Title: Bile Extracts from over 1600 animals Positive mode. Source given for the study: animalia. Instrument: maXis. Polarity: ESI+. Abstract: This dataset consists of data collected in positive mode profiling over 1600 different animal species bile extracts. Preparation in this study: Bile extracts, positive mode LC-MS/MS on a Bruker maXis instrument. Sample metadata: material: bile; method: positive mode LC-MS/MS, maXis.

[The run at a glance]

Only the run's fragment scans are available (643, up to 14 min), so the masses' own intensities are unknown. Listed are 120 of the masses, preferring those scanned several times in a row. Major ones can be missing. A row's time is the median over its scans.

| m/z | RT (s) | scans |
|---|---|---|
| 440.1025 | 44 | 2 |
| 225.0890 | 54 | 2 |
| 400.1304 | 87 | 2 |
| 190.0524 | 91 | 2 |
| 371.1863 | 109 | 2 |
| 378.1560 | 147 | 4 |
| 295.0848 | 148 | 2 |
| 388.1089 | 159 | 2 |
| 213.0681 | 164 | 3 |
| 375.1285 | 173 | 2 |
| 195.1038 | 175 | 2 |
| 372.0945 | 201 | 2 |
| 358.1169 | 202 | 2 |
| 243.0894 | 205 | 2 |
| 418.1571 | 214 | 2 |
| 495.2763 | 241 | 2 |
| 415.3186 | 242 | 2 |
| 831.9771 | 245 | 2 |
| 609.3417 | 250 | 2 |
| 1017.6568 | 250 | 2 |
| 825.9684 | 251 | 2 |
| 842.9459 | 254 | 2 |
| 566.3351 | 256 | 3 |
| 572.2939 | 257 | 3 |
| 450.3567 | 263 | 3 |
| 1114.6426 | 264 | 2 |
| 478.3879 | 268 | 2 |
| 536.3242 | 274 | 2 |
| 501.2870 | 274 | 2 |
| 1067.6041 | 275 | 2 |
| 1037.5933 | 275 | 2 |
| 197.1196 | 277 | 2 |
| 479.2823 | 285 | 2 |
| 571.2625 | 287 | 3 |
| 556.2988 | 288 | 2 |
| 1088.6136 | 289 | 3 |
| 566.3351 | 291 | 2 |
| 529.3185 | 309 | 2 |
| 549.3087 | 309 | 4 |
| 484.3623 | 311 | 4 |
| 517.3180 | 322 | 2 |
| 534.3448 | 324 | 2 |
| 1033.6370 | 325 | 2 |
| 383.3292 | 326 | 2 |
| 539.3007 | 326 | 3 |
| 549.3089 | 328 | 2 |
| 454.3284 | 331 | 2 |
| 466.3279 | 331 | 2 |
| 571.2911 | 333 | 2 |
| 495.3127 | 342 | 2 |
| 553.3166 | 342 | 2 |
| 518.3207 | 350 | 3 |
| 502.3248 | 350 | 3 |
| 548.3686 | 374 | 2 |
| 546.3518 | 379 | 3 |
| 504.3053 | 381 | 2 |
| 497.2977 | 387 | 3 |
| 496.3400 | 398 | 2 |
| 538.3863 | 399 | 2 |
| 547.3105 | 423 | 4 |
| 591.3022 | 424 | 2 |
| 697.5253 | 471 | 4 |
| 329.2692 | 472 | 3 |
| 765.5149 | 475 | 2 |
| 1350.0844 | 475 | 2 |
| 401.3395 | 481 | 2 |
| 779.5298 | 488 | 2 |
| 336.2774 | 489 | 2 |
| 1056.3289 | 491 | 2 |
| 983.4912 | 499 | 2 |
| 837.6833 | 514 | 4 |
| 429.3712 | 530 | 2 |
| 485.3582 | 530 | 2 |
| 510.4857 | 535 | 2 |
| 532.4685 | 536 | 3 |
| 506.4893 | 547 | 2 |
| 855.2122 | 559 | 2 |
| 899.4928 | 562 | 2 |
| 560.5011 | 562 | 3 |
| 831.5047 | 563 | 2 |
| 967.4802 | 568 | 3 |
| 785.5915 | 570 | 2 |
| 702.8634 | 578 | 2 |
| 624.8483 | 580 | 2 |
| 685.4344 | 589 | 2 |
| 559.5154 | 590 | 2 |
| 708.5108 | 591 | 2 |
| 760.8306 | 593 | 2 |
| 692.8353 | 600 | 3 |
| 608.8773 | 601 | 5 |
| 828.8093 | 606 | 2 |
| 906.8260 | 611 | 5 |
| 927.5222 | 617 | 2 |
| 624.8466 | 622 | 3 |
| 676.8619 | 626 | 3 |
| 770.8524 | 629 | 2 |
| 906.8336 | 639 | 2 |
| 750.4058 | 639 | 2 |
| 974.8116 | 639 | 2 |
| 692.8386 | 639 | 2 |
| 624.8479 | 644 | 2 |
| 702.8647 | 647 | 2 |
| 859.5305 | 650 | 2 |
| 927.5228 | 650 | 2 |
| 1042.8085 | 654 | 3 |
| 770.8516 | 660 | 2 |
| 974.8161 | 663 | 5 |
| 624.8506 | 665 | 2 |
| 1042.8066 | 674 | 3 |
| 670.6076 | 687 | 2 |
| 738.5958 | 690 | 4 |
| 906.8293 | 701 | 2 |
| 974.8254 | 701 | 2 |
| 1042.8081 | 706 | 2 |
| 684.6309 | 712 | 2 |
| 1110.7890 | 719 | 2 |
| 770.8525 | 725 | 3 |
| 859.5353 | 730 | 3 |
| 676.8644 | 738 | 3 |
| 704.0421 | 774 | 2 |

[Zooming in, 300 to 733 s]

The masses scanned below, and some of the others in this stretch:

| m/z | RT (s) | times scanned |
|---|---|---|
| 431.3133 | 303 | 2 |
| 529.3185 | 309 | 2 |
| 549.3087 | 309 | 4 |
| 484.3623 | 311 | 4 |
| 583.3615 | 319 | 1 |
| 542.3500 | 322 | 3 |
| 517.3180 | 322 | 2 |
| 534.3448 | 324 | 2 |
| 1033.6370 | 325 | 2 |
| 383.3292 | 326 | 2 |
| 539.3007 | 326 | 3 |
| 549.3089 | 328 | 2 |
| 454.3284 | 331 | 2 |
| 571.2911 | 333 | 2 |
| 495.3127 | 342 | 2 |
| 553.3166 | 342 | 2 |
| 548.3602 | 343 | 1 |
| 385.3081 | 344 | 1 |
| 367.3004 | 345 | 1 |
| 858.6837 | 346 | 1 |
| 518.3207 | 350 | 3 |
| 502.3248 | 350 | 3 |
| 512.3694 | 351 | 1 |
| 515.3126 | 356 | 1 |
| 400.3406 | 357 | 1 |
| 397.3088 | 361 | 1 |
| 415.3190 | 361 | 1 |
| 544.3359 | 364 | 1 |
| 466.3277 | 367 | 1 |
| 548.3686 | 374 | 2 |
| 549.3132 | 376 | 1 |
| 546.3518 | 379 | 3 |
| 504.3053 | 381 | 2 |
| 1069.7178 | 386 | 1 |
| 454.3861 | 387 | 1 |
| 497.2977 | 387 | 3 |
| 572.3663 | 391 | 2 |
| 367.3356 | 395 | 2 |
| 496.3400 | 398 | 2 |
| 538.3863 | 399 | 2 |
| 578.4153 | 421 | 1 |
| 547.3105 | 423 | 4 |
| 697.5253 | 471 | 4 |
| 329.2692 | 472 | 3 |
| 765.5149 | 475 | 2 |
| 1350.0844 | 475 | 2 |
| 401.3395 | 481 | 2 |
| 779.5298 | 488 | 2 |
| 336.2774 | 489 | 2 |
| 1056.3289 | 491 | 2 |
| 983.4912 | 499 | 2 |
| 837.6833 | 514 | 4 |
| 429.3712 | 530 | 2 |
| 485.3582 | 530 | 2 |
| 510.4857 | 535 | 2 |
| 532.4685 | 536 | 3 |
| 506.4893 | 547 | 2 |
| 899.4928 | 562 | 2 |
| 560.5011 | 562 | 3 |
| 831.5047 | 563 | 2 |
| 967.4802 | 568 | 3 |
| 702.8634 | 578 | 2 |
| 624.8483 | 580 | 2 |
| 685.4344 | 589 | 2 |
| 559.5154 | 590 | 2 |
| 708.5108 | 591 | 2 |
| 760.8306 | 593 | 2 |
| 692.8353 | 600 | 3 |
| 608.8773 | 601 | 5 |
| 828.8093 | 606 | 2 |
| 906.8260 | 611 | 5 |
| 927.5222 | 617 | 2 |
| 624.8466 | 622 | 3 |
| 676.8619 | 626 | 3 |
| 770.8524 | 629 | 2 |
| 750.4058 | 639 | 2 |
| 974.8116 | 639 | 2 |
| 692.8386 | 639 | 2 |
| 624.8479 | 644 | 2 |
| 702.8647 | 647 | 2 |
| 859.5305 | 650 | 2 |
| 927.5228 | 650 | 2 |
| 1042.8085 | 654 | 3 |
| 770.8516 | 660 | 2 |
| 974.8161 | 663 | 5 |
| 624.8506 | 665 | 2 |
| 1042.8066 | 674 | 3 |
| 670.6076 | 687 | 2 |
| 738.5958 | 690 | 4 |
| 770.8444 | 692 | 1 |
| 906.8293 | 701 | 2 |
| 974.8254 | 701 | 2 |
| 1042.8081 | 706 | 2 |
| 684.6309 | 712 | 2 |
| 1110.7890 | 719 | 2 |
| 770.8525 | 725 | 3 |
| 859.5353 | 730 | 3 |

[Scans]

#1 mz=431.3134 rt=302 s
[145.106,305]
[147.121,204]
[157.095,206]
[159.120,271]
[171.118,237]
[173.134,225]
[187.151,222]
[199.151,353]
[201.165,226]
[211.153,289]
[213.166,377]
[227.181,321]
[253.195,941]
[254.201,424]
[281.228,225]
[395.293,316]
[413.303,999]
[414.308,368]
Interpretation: The ion is C27H43O4+.

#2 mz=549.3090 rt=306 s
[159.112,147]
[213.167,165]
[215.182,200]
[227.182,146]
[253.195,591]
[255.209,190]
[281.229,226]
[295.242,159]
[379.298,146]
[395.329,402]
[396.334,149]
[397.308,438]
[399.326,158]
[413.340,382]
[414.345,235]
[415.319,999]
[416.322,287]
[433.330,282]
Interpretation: The ion is C27H49O9S+. Much of the strong signal is not assigned to this ion.

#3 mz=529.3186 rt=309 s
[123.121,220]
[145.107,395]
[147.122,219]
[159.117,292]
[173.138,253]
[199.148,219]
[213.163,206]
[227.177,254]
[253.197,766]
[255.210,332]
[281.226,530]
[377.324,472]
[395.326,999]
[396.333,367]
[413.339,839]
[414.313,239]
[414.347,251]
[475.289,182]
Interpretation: The ion is C28H49O7S+.

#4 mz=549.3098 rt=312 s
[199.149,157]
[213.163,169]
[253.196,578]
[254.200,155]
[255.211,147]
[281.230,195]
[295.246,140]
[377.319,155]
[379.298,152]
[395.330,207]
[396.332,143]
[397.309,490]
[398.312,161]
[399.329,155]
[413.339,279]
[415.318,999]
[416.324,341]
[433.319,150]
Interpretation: The ion is C27H49O9S+. Much of the strong signal is not assigned to this ion.

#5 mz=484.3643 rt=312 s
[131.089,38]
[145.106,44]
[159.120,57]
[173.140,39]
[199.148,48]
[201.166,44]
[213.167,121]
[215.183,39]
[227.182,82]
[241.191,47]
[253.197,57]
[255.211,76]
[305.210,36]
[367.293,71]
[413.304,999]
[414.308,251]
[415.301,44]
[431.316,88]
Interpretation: Ion formula probably C27H50NO6+. A better scan would help confirm this.
Ranked candidates for C27H46O6 [M+NH4]+:
- 0.11 CC(CCC(O)C(C)C(=O)O)C1CCC2C3C(O)CC4CC(O)CCC4(C)C3CC(O)C12C
- 0.05 CC(CC(O)CC(C)C1CCC2C3C(O)CC4CC(O)CCC4(C)C3CC(O)C12C)C(=O)O
- 0.05 CC(CCC(O)C(C)C1CCC2C3C(O)CC4CC(O)CCC4(C)C3CC(O)C12C)C(=O)O
- 0.04 CC(CCCC(C)C1CCC2C3C(O)C(O)C4CC(O)CCC4(C)C3CC(O)C12C)C(=O)O
- 0.04 COCCOC(=O)CCC(C)C1CCC2C3C(O)CC4CC(O)CCC4(C)C3CC(O)C12C
- 0.71 other
Fragment ions:
- 431.316 C27H43O4+ (2 H2O + NH3 lost)
- 413.304 C27H41O3+
- 255.211 C19H27+
- 253.197 C19H25+
- 199.148 C15H19+

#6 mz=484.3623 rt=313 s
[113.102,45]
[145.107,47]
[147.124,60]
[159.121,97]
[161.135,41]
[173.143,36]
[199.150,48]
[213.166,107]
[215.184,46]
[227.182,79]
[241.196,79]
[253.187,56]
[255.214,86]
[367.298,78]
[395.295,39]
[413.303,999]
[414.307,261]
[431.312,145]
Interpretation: Ion formula probably C27H50NO6+. A better scan would help confirm this.

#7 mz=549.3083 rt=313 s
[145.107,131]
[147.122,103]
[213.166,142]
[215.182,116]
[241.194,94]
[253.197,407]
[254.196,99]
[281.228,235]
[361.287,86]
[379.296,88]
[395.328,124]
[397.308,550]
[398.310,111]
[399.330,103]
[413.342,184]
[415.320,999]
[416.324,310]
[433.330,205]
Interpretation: The ion is C27H49O9S+. A better scan would help confirm this.

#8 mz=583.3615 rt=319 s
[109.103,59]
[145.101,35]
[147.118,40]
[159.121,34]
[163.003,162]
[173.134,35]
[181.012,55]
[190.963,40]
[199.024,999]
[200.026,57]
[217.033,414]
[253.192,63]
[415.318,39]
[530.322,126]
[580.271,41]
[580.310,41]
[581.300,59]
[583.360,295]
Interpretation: Ion formula probably C33H52NaO7+.
Ranked candidates for C33H52O7 [M+Na]+:
- 0.16 Vitamin D3 glucosiduronate, C=C1CCC(OC2OC(C(=O)O)C(O)C(O)C2O)CC1=CC=C1CCCC2(C)C1CCC2C(C)CCCC(C)C
- 0.04 CC(C)=CCCC(C)C1CCC2C3CC=C4CC(OC5OC(C(=O)O)C(O)C(O)C5O)CCC4(C)C3CCC12C (in silico)
- 0.80 other
Fragment ions:
- 583.360 C33H52NaO7+ precursor
- 199.024 C8H7O6+
- 181.012 C6H6NaO5+
- 147.118 C11H15+

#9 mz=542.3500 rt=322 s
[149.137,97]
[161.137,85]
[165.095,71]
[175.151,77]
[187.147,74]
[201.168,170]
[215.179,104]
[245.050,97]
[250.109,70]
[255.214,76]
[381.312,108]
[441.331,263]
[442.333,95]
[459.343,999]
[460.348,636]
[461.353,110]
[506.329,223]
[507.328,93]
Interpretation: Ion formula probably C29H52NO6S+.
Fragment ions:
- 506.329 C29H48NO4S+ (2 H2O lost)
- 460.348 C25H50NO4S+ (C4H2O2 lost)
- 255.214 C16H31S+
- 250.109 C13H16NO4+
- 215.179 C16H23+
- 201.168 C12H25S+
- 187.147 C14H19+
- 175.151 C10H23S+
- 165.095 C7H17O2S+
- 161.137 C9H21S+

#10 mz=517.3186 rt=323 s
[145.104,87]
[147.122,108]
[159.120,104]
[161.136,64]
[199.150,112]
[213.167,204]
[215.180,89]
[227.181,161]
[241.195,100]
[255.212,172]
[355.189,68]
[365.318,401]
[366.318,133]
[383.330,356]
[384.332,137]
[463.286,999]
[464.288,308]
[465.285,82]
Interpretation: Ion C27H49O7S+, likely [M+H]+ of C27H48O7S; structure open. Likely class: Steroids and steroid derivatives.
Ranked candidates for C27H48O7S [M+H]+:
- 0.13 CC(CCCC(C)C1CCC2C3C(O)CC4CC(O)CCC4(C)C3CC(O)C12C)COS(=O)(=O)O (in silico)
- 0.87 other
Fragment ions:
- 463.286 C27H43O4S+ (3 H2O lost)
- 255.212 C19H27+
- 241.195 C18H25+
- 227.181 C17H23+
- 215.180 C16H23+
- 213.167 C13H25S+
- 199.150 C12H23S+
- 161.136 C9H21S+
- 159.120 C9H19S+
- 147.122 C8H19S+
- 145.104 C8H17S+

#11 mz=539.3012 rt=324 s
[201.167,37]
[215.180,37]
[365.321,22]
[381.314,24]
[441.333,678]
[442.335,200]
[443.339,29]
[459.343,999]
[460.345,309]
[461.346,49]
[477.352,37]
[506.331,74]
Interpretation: Comes out with scan 10, and the two masses fit one molecule, C27H48O7S, as [M+H]+ there and [M+Na]+ here. That would make the ion C27H48NaO7S+.
Fragment ions:
- 459.343 C27H48NaO4+ (SO3 lost)
- 441.333 C27H46NaO3+ (H2O4S lost)

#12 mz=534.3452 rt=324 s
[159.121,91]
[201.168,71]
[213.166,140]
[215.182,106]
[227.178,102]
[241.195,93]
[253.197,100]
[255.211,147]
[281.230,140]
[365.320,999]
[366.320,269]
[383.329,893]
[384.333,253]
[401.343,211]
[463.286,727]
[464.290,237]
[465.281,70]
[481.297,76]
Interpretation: Elutes with scan 10, and together they fit one molecule, C27H48O7S, as [M+H]+ there and [M+NH4]+ here. The ion is then C27H52NO7S+.

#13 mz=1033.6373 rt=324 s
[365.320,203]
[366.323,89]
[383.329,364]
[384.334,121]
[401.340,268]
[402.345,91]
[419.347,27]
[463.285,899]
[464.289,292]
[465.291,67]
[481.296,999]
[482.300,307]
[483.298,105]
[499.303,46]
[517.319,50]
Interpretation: Ion formula probably C54H97O14S2+.
Fragment ions:
- 401.340 C27H45O2+
- 383.329 C27H43O+
- 365.320 C27H41+

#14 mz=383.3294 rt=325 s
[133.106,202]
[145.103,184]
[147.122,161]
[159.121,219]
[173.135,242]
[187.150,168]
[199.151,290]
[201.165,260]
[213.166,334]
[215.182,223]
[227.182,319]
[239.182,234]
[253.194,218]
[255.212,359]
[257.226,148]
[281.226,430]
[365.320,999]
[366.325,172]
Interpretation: The ion is C27H43O+. A better scan would help confirm this.
Ranked candidates for C27H42O [M+H]+:
- 0.24 7-dehydrodesmosterol, CC(C)=CCCC(C)C1CCC2C3=CC=C4CC(O)CCC4(C)C3CCC21C
- 0.08 C=C(C)CCCC(C)C1CCC2C3=CC=C4CC(O)CCC4(C)C3CCC21C
- 0.05 C=C(C)CC=CC(C)C1CCC2C3CC=C4CC(O)CCC4(C)C3CCC12C
- 0.04 CC(C)=CC=CC(C)C1CCC2C3CC=C4CC(O)CCC4(C)C3CCC12C
- 0.59 other
Fragment ions:
- 365.320 C27H41+ (H2O lost)
- 281.226 C21H29+ (C6H14O lost)
- 257.226 C19H29+ (C8H14O lost)
- 255.212 C19H27+ (C8H16O lost)
- 253.194 C19H25+ (C8H18O lost)
- 213.166 C16H21+ (C11H22O lost)
- 201.165 C15H21+ (C12H22O lost)
- 187.150 C14H19+ (C13H24O lost)

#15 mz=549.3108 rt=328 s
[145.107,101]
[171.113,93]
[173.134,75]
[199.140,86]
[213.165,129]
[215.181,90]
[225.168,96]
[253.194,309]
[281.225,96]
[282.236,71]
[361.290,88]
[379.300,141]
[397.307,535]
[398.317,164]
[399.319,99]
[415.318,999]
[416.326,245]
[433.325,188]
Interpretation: Ion formula probably C27H49O9S+. Another ion of the same compound would help confirm this. Much of the strong signal is not assigned to this ion.

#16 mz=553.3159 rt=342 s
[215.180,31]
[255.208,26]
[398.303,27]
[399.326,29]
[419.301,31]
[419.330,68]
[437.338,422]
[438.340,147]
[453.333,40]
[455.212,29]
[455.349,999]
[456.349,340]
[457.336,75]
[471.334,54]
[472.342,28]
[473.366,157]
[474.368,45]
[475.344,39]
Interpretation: Ion C28H50NaO7S+, likely [M+Na]+ of C28H50O7S; structure open.
Fragment ions:
- 455.349 C28H48NaO3+ (H2O4S lost)
- 419.330 C25H48NaOS+ (C3H2O6 lost)

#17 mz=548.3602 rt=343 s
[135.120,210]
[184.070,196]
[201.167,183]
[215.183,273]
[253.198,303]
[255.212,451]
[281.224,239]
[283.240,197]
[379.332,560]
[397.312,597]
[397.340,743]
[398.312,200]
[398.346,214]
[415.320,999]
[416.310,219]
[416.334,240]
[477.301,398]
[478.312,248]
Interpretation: Comes out with scan 16, and together they fit one molecule, C28H50O7S, as [M+Na]+ there and [M+NH4]+ here. So this ion is probably C28H54NO7S+.
Fragment ions:
- 477.301 C28H45O4S+
- 416.334 C27H46NS+
- 415.320 C27H43O3+
- 255.212 C19H27+
- 253.198 C16H29S+
- 215.183 C13H27S+
- 201.167 C12H25S+

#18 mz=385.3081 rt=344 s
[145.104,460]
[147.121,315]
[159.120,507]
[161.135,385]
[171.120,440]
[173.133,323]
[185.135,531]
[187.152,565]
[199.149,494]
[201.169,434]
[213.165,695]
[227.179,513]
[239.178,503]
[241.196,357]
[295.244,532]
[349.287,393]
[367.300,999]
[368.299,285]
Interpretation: Ion C26H41O2+, likely [M+H-2H2O]+ of C26H44O4; structure open. Much of the strong signal is not assigned to this ion.

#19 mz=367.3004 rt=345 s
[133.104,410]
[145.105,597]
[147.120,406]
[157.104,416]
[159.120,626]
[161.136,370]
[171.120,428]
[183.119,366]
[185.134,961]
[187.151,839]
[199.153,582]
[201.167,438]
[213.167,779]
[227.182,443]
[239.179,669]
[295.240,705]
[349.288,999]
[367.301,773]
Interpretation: Ion formula probably C26H39O+. Another ion of the same compound would help confirm this. Much of the strong signal is not assigned to this ion.

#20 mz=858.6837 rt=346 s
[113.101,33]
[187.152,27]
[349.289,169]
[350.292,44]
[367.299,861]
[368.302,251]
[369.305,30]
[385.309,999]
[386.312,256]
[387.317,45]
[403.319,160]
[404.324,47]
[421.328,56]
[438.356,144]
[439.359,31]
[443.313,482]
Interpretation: Appears at about the same time as scan 18, and together they fit one molecule, C26H44O4, as [M+H-2H2O]+ there and [2M+NH4]+ here. The ion is then C52H92NO8+.
Fragment ions:
- 443.313 C28H43O4+
- 438.356 C26H48NO4+
- 403.319 C26H43O3+
- 385.309 C26H41O2+
- 367.299 C26H39O+
- 349.289 C26H37+

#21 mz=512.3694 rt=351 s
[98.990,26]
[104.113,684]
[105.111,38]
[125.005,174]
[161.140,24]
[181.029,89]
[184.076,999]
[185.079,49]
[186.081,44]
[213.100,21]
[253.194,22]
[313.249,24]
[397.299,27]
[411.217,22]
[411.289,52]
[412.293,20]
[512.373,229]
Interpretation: The ion is C25H55NO7P+. A better scan would help confirm this.

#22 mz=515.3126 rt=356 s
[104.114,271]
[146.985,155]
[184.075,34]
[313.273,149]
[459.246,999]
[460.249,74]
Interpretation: Ranked ion formulas (unconfirmed): C25H49NaO7P+ 0.16.

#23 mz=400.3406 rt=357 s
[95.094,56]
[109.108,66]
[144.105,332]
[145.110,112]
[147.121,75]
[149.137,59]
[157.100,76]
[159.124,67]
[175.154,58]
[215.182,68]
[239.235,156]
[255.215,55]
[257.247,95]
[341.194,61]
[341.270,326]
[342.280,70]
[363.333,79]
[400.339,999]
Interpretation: Precursor loses C3H9N to 341.270. Small ions: 159.124 C6H15N4O+.

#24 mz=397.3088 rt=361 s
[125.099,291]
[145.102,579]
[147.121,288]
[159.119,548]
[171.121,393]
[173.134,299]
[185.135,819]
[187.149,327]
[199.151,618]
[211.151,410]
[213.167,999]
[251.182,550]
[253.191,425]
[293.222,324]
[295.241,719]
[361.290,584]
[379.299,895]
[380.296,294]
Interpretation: The ion is C27H41O2+. A better scan would help confirm this. Much of the strong signal is not assigned to this ion.

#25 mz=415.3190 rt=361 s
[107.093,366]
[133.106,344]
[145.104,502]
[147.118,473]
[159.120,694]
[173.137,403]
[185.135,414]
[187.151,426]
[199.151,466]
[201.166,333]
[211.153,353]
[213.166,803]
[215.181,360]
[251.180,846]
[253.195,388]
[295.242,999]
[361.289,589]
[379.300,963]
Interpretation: Ion formula probably C27H43O3+. Another ion of the same compound would help confirm this. Much of the strong signal is not assigned to this ion.

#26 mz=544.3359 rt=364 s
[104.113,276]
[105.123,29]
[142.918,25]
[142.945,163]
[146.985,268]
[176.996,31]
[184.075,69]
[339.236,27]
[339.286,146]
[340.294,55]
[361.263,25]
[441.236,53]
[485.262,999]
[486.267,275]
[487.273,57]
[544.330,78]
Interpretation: Ion C26H52NNaO7P+, likely [M+Na]+ of C26H52NO7P; structure open. Likely class: Glycerophospholipids.
Fragment ions:
- 485.262 C23H43NaO7P+ (C3H9N lost)
- 441.236 C21H39NaO6P+ (C5H13NO lost)
- 339.286 C19H40NaO3+
- 146.985 C4H4O4P+

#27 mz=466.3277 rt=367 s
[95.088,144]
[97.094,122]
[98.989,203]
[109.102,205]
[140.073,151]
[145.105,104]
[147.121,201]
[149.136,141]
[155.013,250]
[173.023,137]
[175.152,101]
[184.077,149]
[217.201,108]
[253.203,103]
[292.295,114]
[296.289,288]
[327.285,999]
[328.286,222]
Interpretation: The ion is C23H49NO6P+.

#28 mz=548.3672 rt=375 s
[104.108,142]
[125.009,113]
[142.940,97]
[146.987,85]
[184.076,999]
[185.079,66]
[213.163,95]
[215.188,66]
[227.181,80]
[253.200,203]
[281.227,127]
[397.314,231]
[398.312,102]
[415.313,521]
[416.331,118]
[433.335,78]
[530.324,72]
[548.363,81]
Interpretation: A weak lead: LPC 20:2, C28H54NO7P, [M+H]+. A better scan would help confirm this.
Fragment ions:
- 433.335 C27H45O4+
- 416.331 C23H47NO3P+ (C5H8O4 lost)
- 281.227 C21H29+
- 227.181 C17H23+
- 213.163 C16H21+
- 184.076 C12H10NO+
- 104.108 C5H14NO+

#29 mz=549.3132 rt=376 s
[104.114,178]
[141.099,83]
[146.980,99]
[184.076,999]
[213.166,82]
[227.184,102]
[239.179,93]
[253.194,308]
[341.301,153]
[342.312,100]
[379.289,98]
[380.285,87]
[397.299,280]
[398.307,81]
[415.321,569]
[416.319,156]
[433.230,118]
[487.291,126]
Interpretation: No annotation.

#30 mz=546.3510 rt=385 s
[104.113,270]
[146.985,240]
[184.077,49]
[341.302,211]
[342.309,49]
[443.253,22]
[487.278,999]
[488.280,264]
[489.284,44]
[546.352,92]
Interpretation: A weak lead: LPC 18:0, C26H54NO7P, [M+Na]+.
Fragment ions:
- 546.352 C26H54NNaO7P+ precursor
- 487.278 C23H45NaO7P+ (C3H9N lost)
- 184.077 C12H10NO+
- 146.985 C4H4O4P+

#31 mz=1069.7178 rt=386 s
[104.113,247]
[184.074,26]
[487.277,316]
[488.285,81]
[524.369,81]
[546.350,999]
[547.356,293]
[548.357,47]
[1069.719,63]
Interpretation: The ion is C52H108N2NaO14P2+. Much of the strong signal is not assigned to this ion.

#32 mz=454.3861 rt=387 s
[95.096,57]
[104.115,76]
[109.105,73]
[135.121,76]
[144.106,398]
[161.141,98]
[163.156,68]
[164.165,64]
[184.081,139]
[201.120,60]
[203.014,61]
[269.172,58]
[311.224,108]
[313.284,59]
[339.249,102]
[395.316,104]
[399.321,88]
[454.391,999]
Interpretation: Ion formula probably C27H52NO4+. A better scan would help confirm this.

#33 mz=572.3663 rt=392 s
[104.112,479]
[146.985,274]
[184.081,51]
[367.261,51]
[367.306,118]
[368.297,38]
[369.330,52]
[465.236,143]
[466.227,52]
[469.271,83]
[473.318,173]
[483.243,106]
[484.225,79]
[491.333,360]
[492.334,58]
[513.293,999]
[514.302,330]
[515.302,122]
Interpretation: Likely the lipid LPC 20:1 (C28H56NO7P, [M+Na]+).
Fragment ions:
- 513.293 C25H47NaO7P+ (C3H9N lost)
- 469.271 C23H43NaO6P+ (C5H13NO lost)
- 367.261 C18H40O5P+
- 146.985 C4H4O4P+

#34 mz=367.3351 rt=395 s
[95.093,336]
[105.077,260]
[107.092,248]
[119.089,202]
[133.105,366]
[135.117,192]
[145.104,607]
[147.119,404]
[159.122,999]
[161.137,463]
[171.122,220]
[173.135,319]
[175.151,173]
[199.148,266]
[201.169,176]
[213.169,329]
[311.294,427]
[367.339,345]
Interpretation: The ion is C27H43+. Much of the strong signal is not assigned to this ion.

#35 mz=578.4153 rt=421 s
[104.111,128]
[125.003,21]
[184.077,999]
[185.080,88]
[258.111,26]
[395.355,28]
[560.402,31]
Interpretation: C30H60NO7P, seen as [M+H]+: LPC 22:1.
Fragment ions:
- 184.077 C12H10NO+

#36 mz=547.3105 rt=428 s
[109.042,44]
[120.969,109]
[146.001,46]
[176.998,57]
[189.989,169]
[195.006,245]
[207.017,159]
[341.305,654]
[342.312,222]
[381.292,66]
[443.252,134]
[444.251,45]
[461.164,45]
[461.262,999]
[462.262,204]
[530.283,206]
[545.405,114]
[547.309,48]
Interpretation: Formula only (level 4): ion C23H44ClN8O5+; adduct uncertain.
Fragment ions:
- 547.309 C23H44ClN8O5+ precursor
- 530.283 C23H41ClN7O5+ (NH3 lost)
- 461.262 C20H38ClN6O4+ (C3H6N2O lost)
- 444.251 C19H35ClN7O3+ (C4H9NO2 lost)
- 381.292 C14H37N8O4+ (C9H7ClO lost)
- 342.312 C19H40N3O2+
- 146.001 C5H5ClNO2+
- 120.969 C3H2ClO3+
- 109.042 C4H10ClO+

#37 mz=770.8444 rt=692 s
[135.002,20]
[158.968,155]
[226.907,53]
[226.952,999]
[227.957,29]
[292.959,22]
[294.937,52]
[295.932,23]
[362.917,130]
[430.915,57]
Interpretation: Probably not a sample metabolite as such: salt cluster ion, C11H7O18F6Na10+.

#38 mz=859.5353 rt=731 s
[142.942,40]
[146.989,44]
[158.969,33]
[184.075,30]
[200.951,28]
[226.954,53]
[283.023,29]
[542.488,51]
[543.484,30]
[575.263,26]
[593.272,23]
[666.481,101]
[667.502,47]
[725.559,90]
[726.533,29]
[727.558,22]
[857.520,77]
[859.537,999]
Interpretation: Ion formula probably C43H80NaO15+. This spectrum alone may not be enough to confirm it.

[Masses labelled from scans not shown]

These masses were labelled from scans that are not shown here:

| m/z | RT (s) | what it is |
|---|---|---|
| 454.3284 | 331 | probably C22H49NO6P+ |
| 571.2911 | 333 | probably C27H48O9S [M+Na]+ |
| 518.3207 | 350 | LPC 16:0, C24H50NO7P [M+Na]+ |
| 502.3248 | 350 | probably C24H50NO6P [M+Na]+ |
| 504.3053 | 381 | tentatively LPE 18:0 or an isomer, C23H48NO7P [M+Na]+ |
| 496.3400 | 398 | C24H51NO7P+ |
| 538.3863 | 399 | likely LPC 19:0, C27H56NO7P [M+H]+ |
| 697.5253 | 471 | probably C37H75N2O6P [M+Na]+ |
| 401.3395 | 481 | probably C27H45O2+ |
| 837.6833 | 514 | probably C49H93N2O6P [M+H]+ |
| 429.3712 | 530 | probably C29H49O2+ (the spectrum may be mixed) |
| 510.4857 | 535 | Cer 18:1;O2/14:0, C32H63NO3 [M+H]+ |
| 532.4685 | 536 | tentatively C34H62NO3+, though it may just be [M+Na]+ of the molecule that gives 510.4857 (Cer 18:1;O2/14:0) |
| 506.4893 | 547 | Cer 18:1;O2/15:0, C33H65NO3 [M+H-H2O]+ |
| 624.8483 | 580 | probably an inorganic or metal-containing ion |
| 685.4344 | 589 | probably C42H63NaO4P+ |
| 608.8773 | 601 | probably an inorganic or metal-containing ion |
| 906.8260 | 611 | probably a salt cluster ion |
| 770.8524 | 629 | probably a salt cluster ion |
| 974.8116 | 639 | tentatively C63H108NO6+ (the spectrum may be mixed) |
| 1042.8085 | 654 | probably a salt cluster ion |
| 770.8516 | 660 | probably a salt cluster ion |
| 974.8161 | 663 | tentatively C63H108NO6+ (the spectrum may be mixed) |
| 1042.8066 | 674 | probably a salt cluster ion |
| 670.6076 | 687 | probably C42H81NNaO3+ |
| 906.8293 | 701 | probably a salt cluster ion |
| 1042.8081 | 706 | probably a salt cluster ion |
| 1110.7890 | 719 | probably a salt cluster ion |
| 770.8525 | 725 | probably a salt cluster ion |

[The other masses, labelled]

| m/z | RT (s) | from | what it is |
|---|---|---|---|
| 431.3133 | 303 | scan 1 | probably C27H43O4+ |
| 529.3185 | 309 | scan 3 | probably C28H49O7S+ |
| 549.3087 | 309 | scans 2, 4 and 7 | probably C27H49O9S+ (the spectrum may be mixed) |
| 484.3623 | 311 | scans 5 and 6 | tentatively C27H50NO6+ |
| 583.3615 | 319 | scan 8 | tentatively C33H52NaO7+ |
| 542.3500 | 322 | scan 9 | tentatively C29H52NO6S+ |
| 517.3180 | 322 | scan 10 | probably C27H48O7S [M+H]+ |
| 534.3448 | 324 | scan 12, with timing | probably [M+NH4]+ of the molecule that gives 517.3180 (C27H48O7S) |
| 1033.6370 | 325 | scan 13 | tentatively C54H97O14S2+ |
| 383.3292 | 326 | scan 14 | probably C27H43O+ |
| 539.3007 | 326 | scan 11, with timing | probably [M+Na]+ of the molecule that gives 517.3180 (C27H48O7S) |
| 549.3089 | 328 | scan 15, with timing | probably [M+H]+ of the molecule that gives 571.2911 (C27H48O9S) |
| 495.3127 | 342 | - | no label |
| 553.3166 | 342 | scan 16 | probably C28H50O7S [M+Na]+ |
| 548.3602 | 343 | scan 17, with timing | probably [M+NH4]+ of the molecule that gives 553.3166 (C28H50O7S) |
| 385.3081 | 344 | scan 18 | probably C26H44O4 [M+H-2H2O]+ (the spectrum may be mixed) |
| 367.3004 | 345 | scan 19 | tentatively C26H39O+ (the spectrum may be mixed) |
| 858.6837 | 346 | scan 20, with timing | probably [2M+NH4]+ of the molecule that gives 385.3081 (C26H44O4) |
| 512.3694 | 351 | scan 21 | probably C25H55NO7P+ |
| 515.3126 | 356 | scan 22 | no label |
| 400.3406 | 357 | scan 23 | no label |
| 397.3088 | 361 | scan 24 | probably C27H41O2+ (the spectrum may be mixed) |
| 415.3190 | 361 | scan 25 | tentatively C27H43O3+ (the spectrum may be mixed) |
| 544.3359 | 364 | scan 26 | probably C26H52NO7P [M+Na]+ |
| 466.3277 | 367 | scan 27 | probably C23H49NO6P+ |
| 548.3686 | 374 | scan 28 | tentatively LPC 20:2, C28H54NO7P [M+H]+ |
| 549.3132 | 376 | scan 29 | no label |
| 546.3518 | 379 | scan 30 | tentatively LPC 18:0, C26H54NO7P [M+Na]+ |
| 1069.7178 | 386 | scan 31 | probably C52H108N2NaO14P2+ (the spectrum may be mixed) |
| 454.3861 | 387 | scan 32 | tentatively C27H52NO4+ |
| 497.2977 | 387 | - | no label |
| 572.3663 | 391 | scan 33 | likely LPC 20:1, C28H56NO7P [M+Na]+ |
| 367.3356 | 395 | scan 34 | probably C27H43+ (the spectrum may be mixed) |
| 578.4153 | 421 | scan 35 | putatively LPC 22:1, C30H60NO7P [M+H]+ |
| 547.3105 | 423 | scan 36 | C23H44ClN8O5+ |
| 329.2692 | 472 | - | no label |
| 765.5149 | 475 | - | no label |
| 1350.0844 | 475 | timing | probably [2M+H]+ of the molecule that gives 697.5253 (C37H75N2O6P) |
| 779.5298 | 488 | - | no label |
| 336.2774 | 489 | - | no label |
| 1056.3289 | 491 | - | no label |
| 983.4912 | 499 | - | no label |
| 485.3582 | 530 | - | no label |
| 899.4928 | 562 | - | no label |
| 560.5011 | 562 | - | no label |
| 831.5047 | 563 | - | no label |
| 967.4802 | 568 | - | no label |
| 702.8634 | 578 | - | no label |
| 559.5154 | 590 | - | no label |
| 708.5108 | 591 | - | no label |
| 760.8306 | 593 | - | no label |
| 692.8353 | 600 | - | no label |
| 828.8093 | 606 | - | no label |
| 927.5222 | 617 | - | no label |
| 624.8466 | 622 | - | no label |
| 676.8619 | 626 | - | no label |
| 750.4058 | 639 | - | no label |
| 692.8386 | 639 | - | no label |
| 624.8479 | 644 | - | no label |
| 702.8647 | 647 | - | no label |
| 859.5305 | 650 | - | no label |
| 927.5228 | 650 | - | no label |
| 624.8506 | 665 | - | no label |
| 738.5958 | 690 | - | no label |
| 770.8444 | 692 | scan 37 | probably a salt cluster ion |
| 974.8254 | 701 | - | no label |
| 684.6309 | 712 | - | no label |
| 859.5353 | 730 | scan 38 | tentatively C43H80NaO15+ |

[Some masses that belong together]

- At 322 s, 3 masses probably come from one molecule, C27H48O7S: 517.3180 [M+H]+, 539.3007 [M+Na]+ and 534.3448 [M+NH4]+.
- At 333 s, 2 masses probably come from one molecule, C27H48O9S: 571.2911 [M+Na]+ and 549.3089 [M+H]+.
- At 342 s, 2 masses probably come from one molecule, C28H50O7S: 553.3166 [M+Na]+ and 548.3602 [M+NH4]+.
- At 344 s, 2 masses probably come from one molecule, C26H44O4: 385.3081 [M+H-2H2O]+ and 858.6837 [2M+NH4]+.
- At 471 s, 2 masses probably come from one molecule, C37H75N2O6P: 697.5253 [M+Na]+ and 1350.0844 [2M+H]+.